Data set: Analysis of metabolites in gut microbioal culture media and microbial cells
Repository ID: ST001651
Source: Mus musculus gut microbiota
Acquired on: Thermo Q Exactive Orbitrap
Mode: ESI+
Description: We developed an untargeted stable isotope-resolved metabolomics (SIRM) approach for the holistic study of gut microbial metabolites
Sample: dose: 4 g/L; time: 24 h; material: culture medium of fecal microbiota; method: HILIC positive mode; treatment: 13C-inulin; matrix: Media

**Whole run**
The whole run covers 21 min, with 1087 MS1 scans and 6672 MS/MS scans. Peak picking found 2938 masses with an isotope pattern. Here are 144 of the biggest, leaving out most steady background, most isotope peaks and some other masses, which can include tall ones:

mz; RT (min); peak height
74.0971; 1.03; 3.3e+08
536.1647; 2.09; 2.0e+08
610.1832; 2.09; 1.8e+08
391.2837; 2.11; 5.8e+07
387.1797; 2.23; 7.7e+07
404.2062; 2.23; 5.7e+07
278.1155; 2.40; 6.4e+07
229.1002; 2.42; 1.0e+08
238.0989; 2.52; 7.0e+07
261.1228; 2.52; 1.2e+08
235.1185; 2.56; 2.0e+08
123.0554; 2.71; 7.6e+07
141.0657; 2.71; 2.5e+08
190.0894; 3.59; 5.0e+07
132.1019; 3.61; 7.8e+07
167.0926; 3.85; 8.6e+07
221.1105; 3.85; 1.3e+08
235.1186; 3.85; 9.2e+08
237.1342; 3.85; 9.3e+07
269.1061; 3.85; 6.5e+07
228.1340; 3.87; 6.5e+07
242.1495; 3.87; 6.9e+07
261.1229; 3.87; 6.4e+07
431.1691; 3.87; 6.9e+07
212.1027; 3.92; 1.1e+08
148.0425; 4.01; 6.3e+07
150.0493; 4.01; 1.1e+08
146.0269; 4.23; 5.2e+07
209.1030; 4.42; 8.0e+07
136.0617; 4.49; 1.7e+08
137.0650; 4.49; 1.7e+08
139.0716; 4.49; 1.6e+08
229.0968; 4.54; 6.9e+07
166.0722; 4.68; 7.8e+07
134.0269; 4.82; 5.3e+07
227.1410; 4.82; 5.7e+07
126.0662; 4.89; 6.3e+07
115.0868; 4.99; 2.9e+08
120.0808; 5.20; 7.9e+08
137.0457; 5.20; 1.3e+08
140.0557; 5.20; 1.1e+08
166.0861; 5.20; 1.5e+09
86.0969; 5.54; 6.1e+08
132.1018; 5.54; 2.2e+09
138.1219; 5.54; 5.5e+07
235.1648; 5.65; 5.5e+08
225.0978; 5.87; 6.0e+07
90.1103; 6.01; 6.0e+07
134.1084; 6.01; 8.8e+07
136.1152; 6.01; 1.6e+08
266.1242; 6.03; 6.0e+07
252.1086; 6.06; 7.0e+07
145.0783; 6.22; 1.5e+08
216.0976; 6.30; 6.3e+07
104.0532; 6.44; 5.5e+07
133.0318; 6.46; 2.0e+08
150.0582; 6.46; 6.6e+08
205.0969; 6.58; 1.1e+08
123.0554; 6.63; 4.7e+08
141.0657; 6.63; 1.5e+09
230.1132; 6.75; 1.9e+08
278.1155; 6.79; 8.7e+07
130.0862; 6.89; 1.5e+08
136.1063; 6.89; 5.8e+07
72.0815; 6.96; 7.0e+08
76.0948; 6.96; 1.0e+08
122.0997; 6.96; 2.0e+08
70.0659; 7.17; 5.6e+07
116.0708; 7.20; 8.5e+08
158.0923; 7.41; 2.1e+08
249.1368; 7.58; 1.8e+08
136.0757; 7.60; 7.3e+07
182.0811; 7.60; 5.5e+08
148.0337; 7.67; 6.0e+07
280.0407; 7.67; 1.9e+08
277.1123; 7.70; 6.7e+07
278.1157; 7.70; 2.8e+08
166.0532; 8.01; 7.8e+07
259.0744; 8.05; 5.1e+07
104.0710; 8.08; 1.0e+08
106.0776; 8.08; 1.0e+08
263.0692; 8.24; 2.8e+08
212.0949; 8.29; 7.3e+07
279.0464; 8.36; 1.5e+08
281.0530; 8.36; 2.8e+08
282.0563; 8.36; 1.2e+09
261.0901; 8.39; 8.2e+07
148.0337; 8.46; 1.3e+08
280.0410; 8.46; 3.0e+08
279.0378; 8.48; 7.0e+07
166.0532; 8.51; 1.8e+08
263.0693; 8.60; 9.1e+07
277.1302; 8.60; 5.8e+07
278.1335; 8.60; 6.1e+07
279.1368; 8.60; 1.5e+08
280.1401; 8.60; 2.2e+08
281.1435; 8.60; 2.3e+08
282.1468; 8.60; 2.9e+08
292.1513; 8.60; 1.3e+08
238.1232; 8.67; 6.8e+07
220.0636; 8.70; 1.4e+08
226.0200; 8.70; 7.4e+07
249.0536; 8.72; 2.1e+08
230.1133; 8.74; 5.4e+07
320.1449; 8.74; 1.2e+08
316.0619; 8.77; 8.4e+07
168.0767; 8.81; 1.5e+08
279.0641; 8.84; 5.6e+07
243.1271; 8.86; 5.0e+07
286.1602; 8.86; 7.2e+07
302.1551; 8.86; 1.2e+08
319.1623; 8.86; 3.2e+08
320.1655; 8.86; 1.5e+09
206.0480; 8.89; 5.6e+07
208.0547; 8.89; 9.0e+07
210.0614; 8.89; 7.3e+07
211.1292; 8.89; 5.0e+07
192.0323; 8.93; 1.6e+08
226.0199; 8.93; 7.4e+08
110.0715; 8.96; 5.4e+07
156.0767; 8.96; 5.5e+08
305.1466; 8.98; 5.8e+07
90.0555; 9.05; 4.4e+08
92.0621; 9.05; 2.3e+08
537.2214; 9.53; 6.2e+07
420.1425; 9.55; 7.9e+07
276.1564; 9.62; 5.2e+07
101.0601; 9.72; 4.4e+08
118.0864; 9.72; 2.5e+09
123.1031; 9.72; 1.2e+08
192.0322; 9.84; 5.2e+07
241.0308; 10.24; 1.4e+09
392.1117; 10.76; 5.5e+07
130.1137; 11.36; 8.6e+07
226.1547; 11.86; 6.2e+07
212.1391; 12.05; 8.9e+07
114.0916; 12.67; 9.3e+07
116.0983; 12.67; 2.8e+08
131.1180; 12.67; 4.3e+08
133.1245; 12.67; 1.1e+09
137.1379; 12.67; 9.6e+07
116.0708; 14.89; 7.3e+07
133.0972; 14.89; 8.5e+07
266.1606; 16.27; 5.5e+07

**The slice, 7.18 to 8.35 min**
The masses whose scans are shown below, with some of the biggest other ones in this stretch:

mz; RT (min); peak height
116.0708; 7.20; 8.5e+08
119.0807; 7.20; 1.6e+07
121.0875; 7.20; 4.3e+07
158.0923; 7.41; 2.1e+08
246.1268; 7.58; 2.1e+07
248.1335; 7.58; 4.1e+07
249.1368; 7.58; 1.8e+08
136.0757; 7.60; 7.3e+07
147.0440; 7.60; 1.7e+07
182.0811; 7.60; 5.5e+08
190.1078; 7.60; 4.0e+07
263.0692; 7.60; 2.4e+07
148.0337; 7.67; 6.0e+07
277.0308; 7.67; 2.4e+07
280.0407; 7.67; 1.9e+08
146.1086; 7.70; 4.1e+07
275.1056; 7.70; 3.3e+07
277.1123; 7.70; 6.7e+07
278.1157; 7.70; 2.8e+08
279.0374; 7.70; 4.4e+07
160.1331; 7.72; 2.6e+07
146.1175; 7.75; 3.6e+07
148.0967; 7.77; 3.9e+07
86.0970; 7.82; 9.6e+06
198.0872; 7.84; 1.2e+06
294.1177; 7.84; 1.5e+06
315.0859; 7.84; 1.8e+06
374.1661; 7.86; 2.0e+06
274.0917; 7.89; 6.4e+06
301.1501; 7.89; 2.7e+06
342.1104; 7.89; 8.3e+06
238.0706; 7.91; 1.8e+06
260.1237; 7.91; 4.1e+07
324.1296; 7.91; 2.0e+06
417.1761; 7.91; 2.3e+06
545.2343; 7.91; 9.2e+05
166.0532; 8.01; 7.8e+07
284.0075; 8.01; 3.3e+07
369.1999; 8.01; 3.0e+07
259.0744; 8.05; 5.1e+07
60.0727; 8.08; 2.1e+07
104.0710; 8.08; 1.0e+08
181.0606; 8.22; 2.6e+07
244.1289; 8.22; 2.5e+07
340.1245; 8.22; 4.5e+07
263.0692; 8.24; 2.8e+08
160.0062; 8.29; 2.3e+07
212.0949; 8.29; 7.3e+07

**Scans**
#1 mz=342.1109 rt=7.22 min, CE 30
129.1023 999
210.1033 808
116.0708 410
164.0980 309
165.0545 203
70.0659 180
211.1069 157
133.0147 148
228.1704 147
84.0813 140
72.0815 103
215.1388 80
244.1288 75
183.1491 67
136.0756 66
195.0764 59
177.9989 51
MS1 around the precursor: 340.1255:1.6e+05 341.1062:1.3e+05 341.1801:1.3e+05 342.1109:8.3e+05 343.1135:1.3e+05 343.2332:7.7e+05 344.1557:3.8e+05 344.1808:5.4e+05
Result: By mass alone: 116.0708 C5H10NO2+, 84.0813 C5H10N+, 72.0815 C4H10N+, 70.0659 C4H8N+. Commonly read as 70.0659 (proline immonium), though other structures fit. Tentative formulas, best first: C14H20N3O5S+ 0.10.

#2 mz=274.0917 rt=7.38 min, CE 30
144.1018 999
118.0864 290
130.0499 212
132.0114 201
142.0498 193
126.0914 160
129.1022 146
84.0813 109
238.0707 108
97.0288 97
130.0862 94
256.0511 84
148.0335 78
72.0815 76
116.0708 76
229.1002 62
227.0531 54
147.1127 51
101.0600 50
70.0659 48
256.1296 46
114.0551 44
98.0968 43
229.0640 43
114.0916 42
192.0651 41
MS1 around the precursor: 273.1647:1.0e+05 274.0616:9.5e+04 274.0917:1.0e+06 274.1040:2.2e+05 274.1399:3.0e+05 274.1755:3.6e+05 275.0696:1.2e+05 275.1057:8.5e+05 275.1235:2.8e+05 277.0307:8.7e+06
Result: Tentative composition C11H16NO7+. (p = 0.58).
Peak assignments: 238.0707 C11H12NO5+ (loss of 2 H2O); 192.0651 C10H10NO3+; 144.1018 C7H14NO2+ (loss of C4H2O5); 142.0498 C6H8NO3+ (loss of C5H8O4); 130.0862 C6H12NO2+ (loss of C5H4O5); 130.0499 C5H8NO3+ (loss of C6H8O4); 126.0914 C7H12NO+ (loss of C4H4O6); 118.0864 C5H12NO2+ (loss of C6H4O5); 116.0708 C5H10NO2+ (loss of C6H6O5); 114.0916 C6H12NO+ (loss of C5H4O6); 114.0551 C5H8NO2+ (loss of C6H8O5); 101.0600 C5H9O2+ (loss of C6H7NO5); 98.0968 C6H12N+ (loss of C5H4O7); 97.0288 C5H5O2+ (loss of C6H11NO5); 84.0813 C5H10N+ (loss of C6H6O7); 72.0815 C4H10N+; 70.0659 C4H8N+

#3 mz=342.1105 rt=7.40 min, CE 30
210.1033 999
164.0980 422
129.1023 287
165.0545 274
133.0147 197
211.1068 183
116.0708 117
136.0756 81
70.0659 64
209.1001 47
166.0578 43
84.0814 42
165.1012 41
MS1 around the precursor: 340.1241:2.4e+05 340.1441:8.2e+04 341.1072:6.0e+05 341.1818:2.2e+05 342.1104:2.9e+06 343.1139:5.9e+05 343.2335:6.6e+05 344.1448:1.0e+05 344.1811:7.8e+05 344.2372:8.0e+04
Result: By mass alone: 116.0708 C5H10NO2+, 70.0659 C4H8N+. Tentative formulas, best first: C14H20N3O5S+ 0.12.

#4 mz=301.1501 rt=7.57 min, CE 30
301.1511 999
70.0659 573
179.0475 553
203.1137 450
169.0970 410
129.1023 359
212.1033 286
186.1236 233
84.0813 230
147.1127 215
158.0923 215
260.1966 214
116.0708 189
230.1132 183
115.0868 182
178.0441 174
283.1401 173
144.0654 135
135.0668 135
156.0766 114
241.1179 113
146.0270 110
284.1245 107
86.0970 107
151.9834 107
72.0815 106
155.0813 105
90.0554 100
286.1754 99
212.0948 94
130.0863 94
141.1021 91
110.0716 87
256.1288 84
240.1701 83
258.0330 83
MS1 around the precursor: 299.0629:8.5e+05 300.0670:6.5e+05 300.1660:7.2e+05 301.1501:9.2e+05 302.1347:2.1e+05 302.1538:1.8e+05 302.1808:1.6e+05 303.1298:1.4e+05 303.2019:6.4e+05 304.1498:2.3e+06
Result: Tentative composition C12H21N4O5+. (p = 0.89).
Peak assignments: 301.1511 C12H21N4O5+ precursor; 284.1245 C12H18N3O5+ (loss of NH3); 283.1401 C12H19N4O4+ (loss of H2O); 256.1288 C11H18N3O4+ (loss of CH3NO); 241.1179 C11H17N2O4+ (loss of CH4N2O); 230.1132 C9H16N3O4+ (loss of C3H5NO); 212.1033 C9H14N3O3+ (loss of C3H7NO2); 203.1137 C7H15N4O3+ (loss of C5H6O2); 186.1236 C8H16N3O2+ (loss of C4H5NO3); 169.0970 C8H13N2O2+ (loss of C4H8N2O3); 158.0923 C6H12N3O2+ (loss of C6H9NO3); 156.0766 C6H10N3O2+ (loss of C6H11NO3); 155.0813 C7H11N2O2+ (loss of C5H10N2O3); 147.1127 C6H15N2O2+ (loss of C6H6N2O3); 144.0654 C6H10NO3+ (loss of C6H11N3O2); 141.1021 C7H13N2O+ (loss of C5H8N2O4); 135.0668 C6H7N4+ (loss of C6H14O5); 130.0863 C6H12NO2+ (loss of C6H9N3O3); 129.1023 C6H13N2O+ (loss of C6H8N2O4); 116.0708 C5H10NO2+ (loss of C7H11N3O3); 115.0868 C5H11N2O+ (loss of C7H10N2O4); 110.0716 C5H8N3+ (loss of C7H13NO5); 90.0554 C3H8NO2+; 86.0970 C5H12N+; 84.0813 C5H10N+; 72.0815 C4H10N+; 70.0659 C4H8N+
Ranked candidates for C12H20N4O5 [M+H]+: Ala-Pro-Asn, CC(N)C(=O)N1CCCC1C(=O)NC(CC(N)=O)C(=O)O 0.14; other 0.86

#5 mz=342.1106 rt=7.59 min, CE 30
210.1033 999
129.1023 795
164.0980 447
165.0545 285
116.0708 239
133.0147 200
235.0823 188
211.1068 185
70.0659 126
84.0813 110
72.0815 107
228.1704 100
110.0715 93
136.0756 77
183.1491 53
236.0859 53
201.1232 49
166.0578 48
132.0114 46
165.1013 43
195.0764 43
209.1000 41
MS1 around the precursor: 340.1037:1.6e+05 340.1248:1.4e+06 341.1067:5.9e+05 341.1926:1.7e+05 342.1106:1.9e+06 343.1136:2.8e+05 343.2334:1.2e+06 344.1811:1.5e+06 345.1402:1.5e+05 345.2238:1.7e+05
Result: By mass alone: 116.0708 C5H10NO2+, 84.0813 C5H10N+, 72.0815 C4H10N+, 70.0659 C4H8N+.

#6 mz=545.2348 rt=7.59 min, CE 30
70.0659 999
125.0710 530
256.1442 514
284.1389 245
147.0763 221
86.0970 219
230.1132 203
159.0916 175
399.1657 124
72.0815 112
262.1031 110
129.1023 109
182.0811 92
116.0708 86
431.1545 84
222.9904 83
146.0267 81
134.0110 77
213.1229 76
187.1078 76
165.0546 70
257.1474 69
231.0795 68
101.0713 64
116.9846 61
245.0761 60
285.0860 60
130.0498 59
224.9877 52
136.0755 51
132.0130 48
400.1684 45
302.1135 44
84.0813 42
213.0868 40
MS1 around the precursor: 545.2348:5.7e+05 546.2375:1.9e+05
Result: By mass alone: 159.0916 C10H11N2+, 147.0763 C5H11N2O3+, 130.0498 C5H8NO3+, 116.0708 C5H10NO2+, 101.0713 C4H9N2O+, 86.0970 C5H12N+, 72.0815 C4H10N+, 70.0659 C4H8N+. Commonly read as 159.0916 (tryptophan immonium), 86.0970 (leucine or isoleucine immonium), 70.0659 (proline immonium), though other structures fit.

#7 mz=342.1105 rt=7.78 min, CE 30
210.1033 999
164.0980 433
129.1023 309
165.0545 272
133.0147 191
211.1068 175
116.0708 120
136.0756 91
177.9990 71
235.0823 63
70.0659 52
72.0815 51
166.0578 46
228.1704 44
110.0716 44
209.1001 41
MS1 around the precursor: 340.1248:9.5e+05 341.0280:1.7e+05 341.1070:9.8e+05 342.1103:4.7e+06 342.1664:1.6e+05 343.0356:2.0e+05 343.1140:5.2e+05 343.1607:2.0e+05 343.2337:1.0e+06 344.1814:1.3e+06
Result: By mass alone: 116.0708 C5H10NO2+, 72.0815 C4H10N+, 70.0659 C4H8N+.

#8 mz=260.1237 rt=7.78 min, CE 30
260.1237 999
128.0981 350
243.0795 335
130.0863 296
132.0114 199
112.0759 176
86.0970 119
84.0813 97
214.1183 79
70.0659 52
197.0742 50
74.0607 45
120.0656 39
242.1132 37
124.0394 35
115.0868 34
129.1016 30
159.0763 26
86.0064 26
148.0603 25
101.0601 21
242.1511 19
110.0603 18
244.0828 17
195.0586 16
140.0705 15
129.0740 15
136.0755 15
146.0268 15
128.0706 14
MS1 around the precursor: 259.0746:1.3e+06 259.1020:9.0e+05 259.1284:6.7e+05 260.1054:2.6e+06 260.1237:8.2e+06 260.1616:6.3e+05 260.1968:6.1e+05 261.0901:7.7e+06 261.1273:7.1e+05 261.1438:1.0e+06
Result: Likely formula C10H17N3O5 ([M+H]+, ion C10H18N3O5+). This scan alone may not settle the call. (p = 0.76).
Peak assignments: 260.1237 C10H18N3O5+ precursor; 242.1132 C10H16N3O4+ (loss of H2O); 214.1183 C9H16N3O3+ (loss of CH2O2); 159.0763 C6H11N2O3+ (loss of C4H7NO2); 148.0603 C5H10NO4+ (loss of C5H8N2O); 140.0705 C7H10NO2+ (loss of C3H8N2O3); 136.0755 C8H10NO+ (loss of C2H8N2O4); 130.0863 C6H12NO2+ (loss of C4H6N2O3); 128.0706 C6H10NO2+ (loss of C4H8N2O3); 124.0394 C6H6NO2+ (loss of C4H12N2O3); 120.0656 C4H10NO3+ (loss of C6H8N2O2); 115.0868 C5H11N2O+ (loss of C5H7NO4); 112.0759 C6H10NO+ (loss of C4H8N2O4); 110.0603 C6H8NO+ (loss of C4H10N2O4); 101.0601 C5H9O2+ (loss of C5H9N3O3); 86.0970 C5H12N+ (loss of C5H6N2O5); 84.0813 C5H10N+ (loss of C5H8N2O5); 74.0607 C3H8NO+ (loss of C7H10N2O4); 70.0659 C4H8N+ (loss of C6H10N2O5)

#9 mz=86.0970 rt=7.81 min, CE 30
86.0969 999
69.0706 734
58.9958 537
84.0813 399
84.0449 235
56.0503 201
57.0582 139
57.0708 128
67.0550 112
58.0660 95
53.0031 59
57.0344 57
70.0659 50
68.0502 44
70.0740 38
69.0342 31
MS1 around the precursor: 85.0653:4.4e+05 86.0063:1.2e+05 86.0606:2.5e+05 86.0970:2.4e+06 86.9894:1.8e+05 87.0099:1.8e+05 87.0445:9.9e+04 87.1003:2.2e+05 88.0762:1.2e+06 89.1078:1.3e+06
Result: Likely formula C5H11N ([M+H]+, ion C5H12N+). (p = 0.73).
Peak assignments: 86.0969 C5H12N+ precursor; 70.0659 C4H8N+ (loss of CH4); 69.0706 C5H9+ (loss of NH3); 58.0660 C3H8N+ (loss of C2H4); 57.0708 C4H9+ (loss of CH3N); 56.0503 C3H6N+ (loss of C2H6)
Ranked candidates for C5H11N [M+H]+: Piperidine, C1CCNCC1 0.19; Cyclopentylamine, NC1CCCC1 0.06; other 0.75

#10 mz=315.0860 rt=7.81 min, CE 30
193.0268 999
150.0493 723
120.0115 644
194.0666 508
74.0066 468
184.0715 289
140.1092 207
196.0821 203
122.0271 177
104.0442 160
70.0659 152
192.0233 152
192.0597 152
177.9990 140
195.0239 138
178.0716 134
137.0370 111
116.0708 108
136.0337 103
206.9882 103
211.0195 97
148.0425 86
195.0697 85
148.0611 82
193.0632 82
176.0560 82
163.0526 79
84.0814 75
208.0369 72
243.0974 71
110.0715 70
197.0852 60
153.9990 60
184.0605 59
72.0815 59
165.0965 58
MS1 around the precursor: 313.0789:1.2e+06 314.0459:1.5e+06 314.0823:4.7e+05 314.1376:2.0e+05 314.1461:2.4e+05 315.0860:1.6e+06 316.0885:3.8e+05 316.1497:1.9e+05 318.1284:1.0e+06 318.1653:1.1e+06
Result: By mass alone: 116.0708 C5H10NO2+, 84.0814 C5H10N+, 72.0815 C4H10N+, 70.0659 C4H8N+. Commonly read as 70.0659 (proline immonium), though other structures fit.

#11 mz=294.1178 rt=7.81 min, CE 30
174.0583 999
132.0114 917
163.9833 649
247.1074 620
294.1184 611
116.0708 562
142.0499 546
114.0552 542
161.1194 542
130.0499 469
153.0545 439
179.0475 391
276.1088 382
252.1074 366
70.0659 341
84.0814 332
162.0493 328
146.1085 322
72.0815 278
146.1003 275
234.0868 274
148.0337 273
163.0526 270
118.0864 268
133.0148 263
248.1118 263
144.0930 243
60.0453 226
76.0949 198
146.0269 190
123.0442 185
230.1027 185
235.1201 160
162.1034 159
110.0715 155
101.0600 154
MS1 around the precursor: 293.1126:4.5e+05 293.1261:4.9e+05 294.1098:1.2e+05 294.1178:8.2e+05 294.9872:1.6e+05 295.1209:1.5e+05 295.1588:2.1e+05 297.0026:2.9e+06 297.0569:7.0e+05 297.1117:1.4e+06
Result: Precursor loses H2O to 276.1088, C2H2O to 252.1074, C6H8O6 to 118.0864, C6H12O6 to 114.0552. By mass alone: 142.0499 C6H8NO3+, 130.0499 C5H8NO3+, 118.0864 C5H12NO2+, 116.0708 C5H10NO2+, 114.0552 C5H8NO2+, 101.0600 C5H9O2+, 84.0814 C5H10N+, 72.0815 C4H10N+, 70.0659 C4H8N+, 60.0453 C2H6NO+. Commonly read as 84.0814 (lysine or pipecolate immonium), 70.0659 (proline immonium), though other structures fit.

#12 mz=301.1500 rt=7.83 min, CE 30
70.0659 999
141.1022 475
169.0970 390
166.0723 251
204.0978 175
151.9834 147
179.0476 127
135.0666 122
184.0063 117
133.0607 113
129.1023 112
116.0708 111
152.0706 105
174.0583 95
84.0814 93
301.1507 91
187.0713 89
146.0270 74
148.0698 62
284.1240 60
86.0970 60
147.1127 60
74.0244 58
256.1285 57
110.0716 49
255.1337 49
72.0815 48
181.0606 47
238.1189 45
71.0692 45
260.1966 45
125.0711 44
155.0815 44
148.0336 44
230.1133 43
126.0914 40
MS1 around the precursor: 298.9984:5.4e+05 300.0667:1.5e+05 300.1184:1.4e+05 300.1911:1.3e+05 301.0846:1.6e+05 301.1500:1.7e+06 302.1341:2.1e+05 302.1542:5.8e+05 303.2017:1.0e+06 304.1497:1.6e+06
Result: By mass alone: 147.1127 C6H15N2O2+, 116.0708 C5H10NO2+, 86.0970 C5H12N+, 84.0814 C5H10N+, 74.0244 C2H4NO2+, 70.0659 C4H8N+. Commonly read as 70.0659 (proline immonium), though other structures fit.

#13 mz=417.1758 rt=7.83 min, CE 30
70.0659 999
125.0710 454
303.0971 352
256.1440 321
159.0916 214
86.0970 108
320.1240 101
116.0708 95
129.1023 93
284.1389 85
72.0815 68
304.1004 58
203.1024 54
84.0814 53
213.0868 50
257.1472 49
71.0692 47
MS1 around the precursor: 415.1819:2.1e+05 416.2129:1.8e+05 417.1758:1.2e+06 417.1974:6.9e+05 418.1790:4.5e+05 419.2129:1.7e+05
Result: Tentatively O=C(O)CC(NC(=O)C(Cc1c[nH]c2ccccc12)NC(=O)C1CCCN1)C(=O)O or a related isomer (C20H24N4O6, [M+H]+). (p = 0.69).
Peak assignments: 320.1240 C15H18N3O5+ (loss of C5H7NO); 303.0971 C15H15N2O5+ (loss of C5H10N2O); 284.1389 C16H18N3O2+ (loss of C4H7NO4); 256.1440 C15H18N3O+ (loss of C5H7NO5); 213.0868 C9H13N2O4+; 203.1024 C8H15N2O4+; 159.0916 C10H11N2+; 129.1023 C6H13N2O+; 125.0710 C6H9N2O+; 116.0708 C5H10NO2+; 86.0970 C5H12N+; 84.0814 C5H10N+; 72.0815 C4H10N+; 70.0659 C4H8N+

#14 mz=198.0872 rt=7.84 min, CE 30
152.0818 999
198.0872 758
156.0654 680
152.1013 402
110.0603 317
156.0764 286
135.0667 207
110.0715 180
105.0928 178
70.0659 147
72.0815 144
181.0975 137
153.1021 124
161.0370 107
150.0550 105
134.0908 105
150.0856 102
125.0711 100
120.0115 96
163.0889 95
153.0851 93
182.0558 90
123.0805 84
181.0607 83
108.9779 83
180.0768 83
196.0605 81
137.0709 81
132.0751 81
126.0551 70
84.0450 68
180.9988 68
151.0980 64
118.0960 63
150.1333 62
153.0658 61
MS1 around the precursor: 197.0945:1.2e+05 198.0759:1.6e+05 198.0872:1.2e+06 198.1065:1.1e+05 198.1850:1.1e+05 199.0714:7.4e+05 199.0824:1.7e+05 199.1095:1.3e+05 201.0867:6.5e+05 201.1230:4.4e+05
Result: Tentatively N-Acetylhistidine, CC(=O)NC(Cc1cnc[nH]1)C(=O)O or a related isomer (C8H11N3O3, [M+H]+). (p = 0.63).
Peak assignments: 198.0872 C8H12N3O3+ precursor; 182.0558 C7H8N3O3+ (loss of CH4); 181.0607 C8H9N2O3+ (loss of NH3); 180.0768 C8H10N3O2+ (loss of H2O); 156.0764 C6H10N3O2+ (loss of C2H2O); 156.0654 C7H10NO3+ (loss of CH2N2); 153.0658 C7H9N2O2+ (loss of CH3NO); 152.0818 C7H10N3O+ (loss of CH2O2); 137.0709 C7H9N2O+ (loss of CH3NO2); 126.0551 C6H8NO2+ (loss of C2H4N2O); 125.0711 C6H9N2O+ (loss of C2H3NO2); 110.0715 C5H8N3+ (loss of C3H4O3); 110.0603 C6H8NO+ (loss of C2H4N2O2); 84.0450 C4H6NO+ (loss of C4H6N2O2); 72.0815 C4H10N+ (loss of C4H2N2O3); 70.0659 C4H8N+ (loss of C4H4N2O3)
Ranked candidates for C8H11N3O3 [M+H]+: N-Acetylhistidine, CC(=O)NC(Cc1cnc[nH]1)C(=O)O 0.26; other 0.74

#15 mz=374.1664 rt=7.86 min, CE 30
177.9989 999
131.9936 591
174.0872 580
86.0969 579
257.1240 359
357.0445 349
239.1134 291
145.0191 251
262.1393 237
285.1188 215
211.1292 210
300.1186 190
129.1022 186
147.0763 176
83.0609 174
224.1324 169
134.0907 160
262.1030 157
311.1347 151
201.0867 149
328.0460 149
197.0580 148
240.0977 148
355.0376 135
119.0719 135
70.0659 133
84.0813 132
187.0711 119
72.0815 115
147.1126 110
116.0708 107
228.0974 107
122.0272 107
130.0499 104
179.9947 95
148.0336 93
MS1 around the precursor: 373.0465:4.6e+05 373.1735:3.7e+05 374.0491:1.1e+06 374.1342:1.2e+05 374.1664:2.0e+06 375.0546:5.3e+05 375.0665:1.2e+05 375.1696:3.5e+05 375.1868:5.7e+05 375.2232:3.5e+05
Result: By mass alone: 174.0872 C6H12N3O3+, 147.1126 C6H15N2O2+, 147.0763 C5H11N2O3+, 130.0499 C5H8NO3+, 116.0708 C5H10NO2+, 86.0969 C5H12N+, 84.0813 C5H10N+, 83.0609 C4H7N2+, 72.0815 C4H10N+, 70.0659 C4H8N+. Commonly read as 86.0969 (leucine or isoleucine immonium), though other structures fit.

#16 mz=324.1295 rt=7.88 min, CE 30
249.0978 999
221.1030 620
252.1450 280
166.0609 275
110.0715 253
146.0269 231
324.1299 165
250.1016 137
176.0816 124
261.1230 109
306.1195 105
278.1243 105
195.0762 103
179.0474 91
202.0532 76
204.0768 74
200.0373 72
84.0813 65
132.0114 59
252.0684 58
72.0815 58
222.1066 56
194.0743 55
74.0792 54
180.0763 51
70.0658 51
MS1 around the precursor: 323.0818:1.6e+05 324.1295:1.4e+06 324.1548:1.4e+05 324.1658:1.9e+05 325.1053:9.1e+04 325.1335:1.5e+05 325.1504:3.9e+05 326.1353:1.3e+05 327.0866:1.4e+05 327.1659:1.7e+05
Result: Tentatively Anorexigenic peptide, O=C(O)CNC(=O)C(Cc1cnc[nH]1)NC(=O)C1CCC(=O)N1 or a related isomer (C13H17N5O5, [M+H]+). (p = 0.63).
Peak assignments: 324.1299 C13H18N5O5+ precursor; 306.1195 C13H16N5O4+ (loss of H2O); 278.1243 C12H16N5O3+ (loss of CH2O2); 261.1230 C12H15N5O2+•; 252.1450 C11H18N5O2+ (loss of C2O3); 249.0978 C11H13N4O3+ (loss of C2H5NO2); 221.1030 C10H13N4O2+ (loss of C3H5NO3); 204.0768 C10H10N3O2+ (loss of C3H8N2O3); 195.0762 C9H11N2O3+ (loss of C4H7N3O2); 180.0763 C8H10N3O2+ (loss of C5H8N2O3); 176.0816 C9H10N3O+ (loss of C4H8N2O4); 166.0609 C7H8N3O2+ (loss of C6H10N2O3); 110.0715 C5H8N3+; 84.0813 C5H10N+; 72.0815 C4H10N+; 70.0658 C4H8N+

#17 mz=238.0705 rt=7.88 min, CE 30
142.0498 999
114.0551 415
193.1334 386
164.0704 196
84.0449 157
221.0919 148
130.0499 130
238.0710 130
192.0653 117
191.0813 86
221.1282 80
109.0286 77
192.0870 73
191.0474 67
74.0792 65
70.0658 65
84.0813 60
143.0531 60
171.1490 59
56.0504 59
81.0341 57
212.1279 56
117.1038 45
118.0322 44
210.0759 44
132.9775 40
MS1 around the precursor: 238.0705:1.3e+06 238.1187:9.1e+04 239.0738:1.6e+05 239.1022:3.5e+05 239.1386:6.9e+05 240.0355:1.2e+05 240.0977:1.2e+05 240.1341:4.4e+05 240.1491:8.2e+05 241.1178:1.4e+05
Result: Tentatively O=C(CN1C(=O)CCC1C(=O)O)c1ccco1 or a related isomer (C11H11NO5, [M+H]+). (p = 0.51).
Peak assignments: 238.0710 C11H12NO5+ precursor; 210.0759 C10H12NO4+ (loss of CO); 192.0653 C10H10NO3+ (loss of CH2O2); 164.0704 C9H10NO2+ (loss of C2H2O3); 142.0498 C6H8NO3+ (loss of C5H4O2); 130.0499 C5H8NO3+ (loss of C6H4O2); 114.0551 C5H8NO2+ (loss of C6H4O3); 109.0286 C6H5O2+ (loss of C5H7NO3); 84.0449 C4H6NO+ (loss of C7H6O4); 81.0341 C5H5O+ (loss of C6H7NO4); 70.0658 C4H8N+ (loss of C7H4O5); 56.0504 C3H6N+ (loss of C8H6O5)
Ranked candidates for C11H11NO5 [M+H]+: O=C(CN1C(=O)CCC1C(=O)O)c1ccco1 0.36; other 0.64

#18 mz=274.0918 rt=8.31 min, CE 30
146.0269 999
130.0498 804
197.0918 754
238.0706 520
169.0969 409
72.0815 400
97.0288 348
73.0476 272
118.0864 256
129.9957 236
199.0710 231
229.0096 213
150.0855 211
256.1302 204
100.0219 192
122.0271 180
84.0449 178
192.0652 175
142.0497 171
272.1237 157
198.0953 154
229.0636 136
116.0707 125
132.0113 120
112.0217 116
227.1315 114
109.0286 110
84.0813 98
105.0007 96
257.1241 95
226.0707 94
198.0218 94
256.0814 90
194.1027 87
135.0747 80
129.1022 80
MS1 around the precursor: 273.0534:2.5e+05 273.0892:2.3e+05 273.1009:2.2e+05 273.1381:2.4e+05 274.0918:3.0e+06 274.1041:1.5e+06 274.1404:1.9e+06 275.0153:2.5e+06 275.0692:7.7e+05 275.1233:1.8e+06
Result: Precursor loses 2 H2O to 238.0706. By mass alone: 142.0497 C6H8NO3+, 130.0498 C5H8NO3+, 118.0864 C5H12NO2+, 116.0707 C5H10NO2+, 109.0286 C6H5O2+, 97.0288 C5H5O2+, 84.0813 C5H10N+, 84.0449 C4H6NO+, 72.0815 C4H10N+. Commonly read as 84.0449 (glutamate or glutamine fragment), though other structures fit. The spectrum may be mixed.

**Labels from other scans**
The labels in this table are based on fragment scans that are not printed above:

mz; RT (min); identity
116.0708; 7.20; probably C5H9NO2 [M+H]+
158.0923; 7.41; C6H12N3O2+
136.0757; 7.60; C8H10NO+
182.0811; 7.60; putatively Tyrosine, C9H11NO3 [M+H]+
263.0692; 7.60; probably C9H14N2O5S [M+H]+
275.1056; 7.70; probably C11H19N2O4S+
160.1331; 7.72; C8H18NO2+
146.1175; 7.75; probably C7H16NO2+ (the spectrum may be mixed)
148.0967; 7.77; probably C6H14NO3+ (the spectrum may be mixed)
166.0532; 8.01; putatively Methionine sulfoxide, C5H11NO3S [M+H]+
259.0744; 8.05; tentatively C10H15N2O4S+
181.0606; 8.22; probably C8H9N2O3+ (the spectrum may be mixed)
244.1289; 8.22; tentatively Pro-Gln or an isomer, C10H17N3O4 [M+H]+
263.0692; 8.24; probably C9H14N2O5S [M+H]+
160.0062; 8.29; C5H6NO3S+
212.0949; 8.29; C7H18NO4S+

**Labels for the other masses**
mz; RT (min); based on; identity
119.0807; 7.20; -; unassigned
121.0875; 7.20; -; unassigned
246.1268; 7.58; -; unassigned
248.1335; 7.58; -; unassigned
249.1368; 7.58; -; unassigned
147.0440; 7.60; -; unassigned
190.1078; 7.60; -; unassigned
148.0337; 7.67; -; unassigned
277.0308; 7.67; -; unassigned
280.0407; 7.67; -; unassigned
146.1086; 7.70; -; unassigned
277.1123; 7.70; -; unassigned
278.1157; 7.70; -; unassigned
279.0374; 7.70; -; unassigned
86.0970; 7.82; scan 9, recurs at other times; probably C5H11N [M+H]+ (perhaps background, or a peak's tail)
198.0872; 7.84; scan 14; tentatively N-Acetylhistidine or an isomer, C8H11N3O3 [M+H]+
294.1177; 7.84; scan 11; unassigned
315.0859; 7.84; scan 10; unassigned
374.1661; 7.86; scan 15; unassigned
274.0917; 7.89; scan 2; tentatively C11H16NO7+
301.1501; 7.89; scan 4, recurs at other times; tentatively C12H21N4O5+ (perhaps background, or a peak's tail)
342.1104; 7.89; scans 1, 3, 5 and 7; unassigned
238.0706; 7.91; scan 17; tentatively O=C(CN1C(=O)CCC1C(=O)O)c1ccco1 or an isomer, C11H11NO5 [M+H]+
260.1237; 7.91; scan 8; probably C10H17N3O5 [M+H]+
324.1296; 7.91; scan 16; tentatively Anorexigenic peptide or an isomer, C13H17N5O5 [M+H]+
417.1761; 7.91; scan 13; tentatively O=C(O)CC(NC(=O)C(Cc1c[nH]c2ccccc12)NC(=O)C1CCCN1)C(=O)O or an isomer, C20H24N4O6 [M+H]+
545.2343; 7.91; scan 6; unassigned
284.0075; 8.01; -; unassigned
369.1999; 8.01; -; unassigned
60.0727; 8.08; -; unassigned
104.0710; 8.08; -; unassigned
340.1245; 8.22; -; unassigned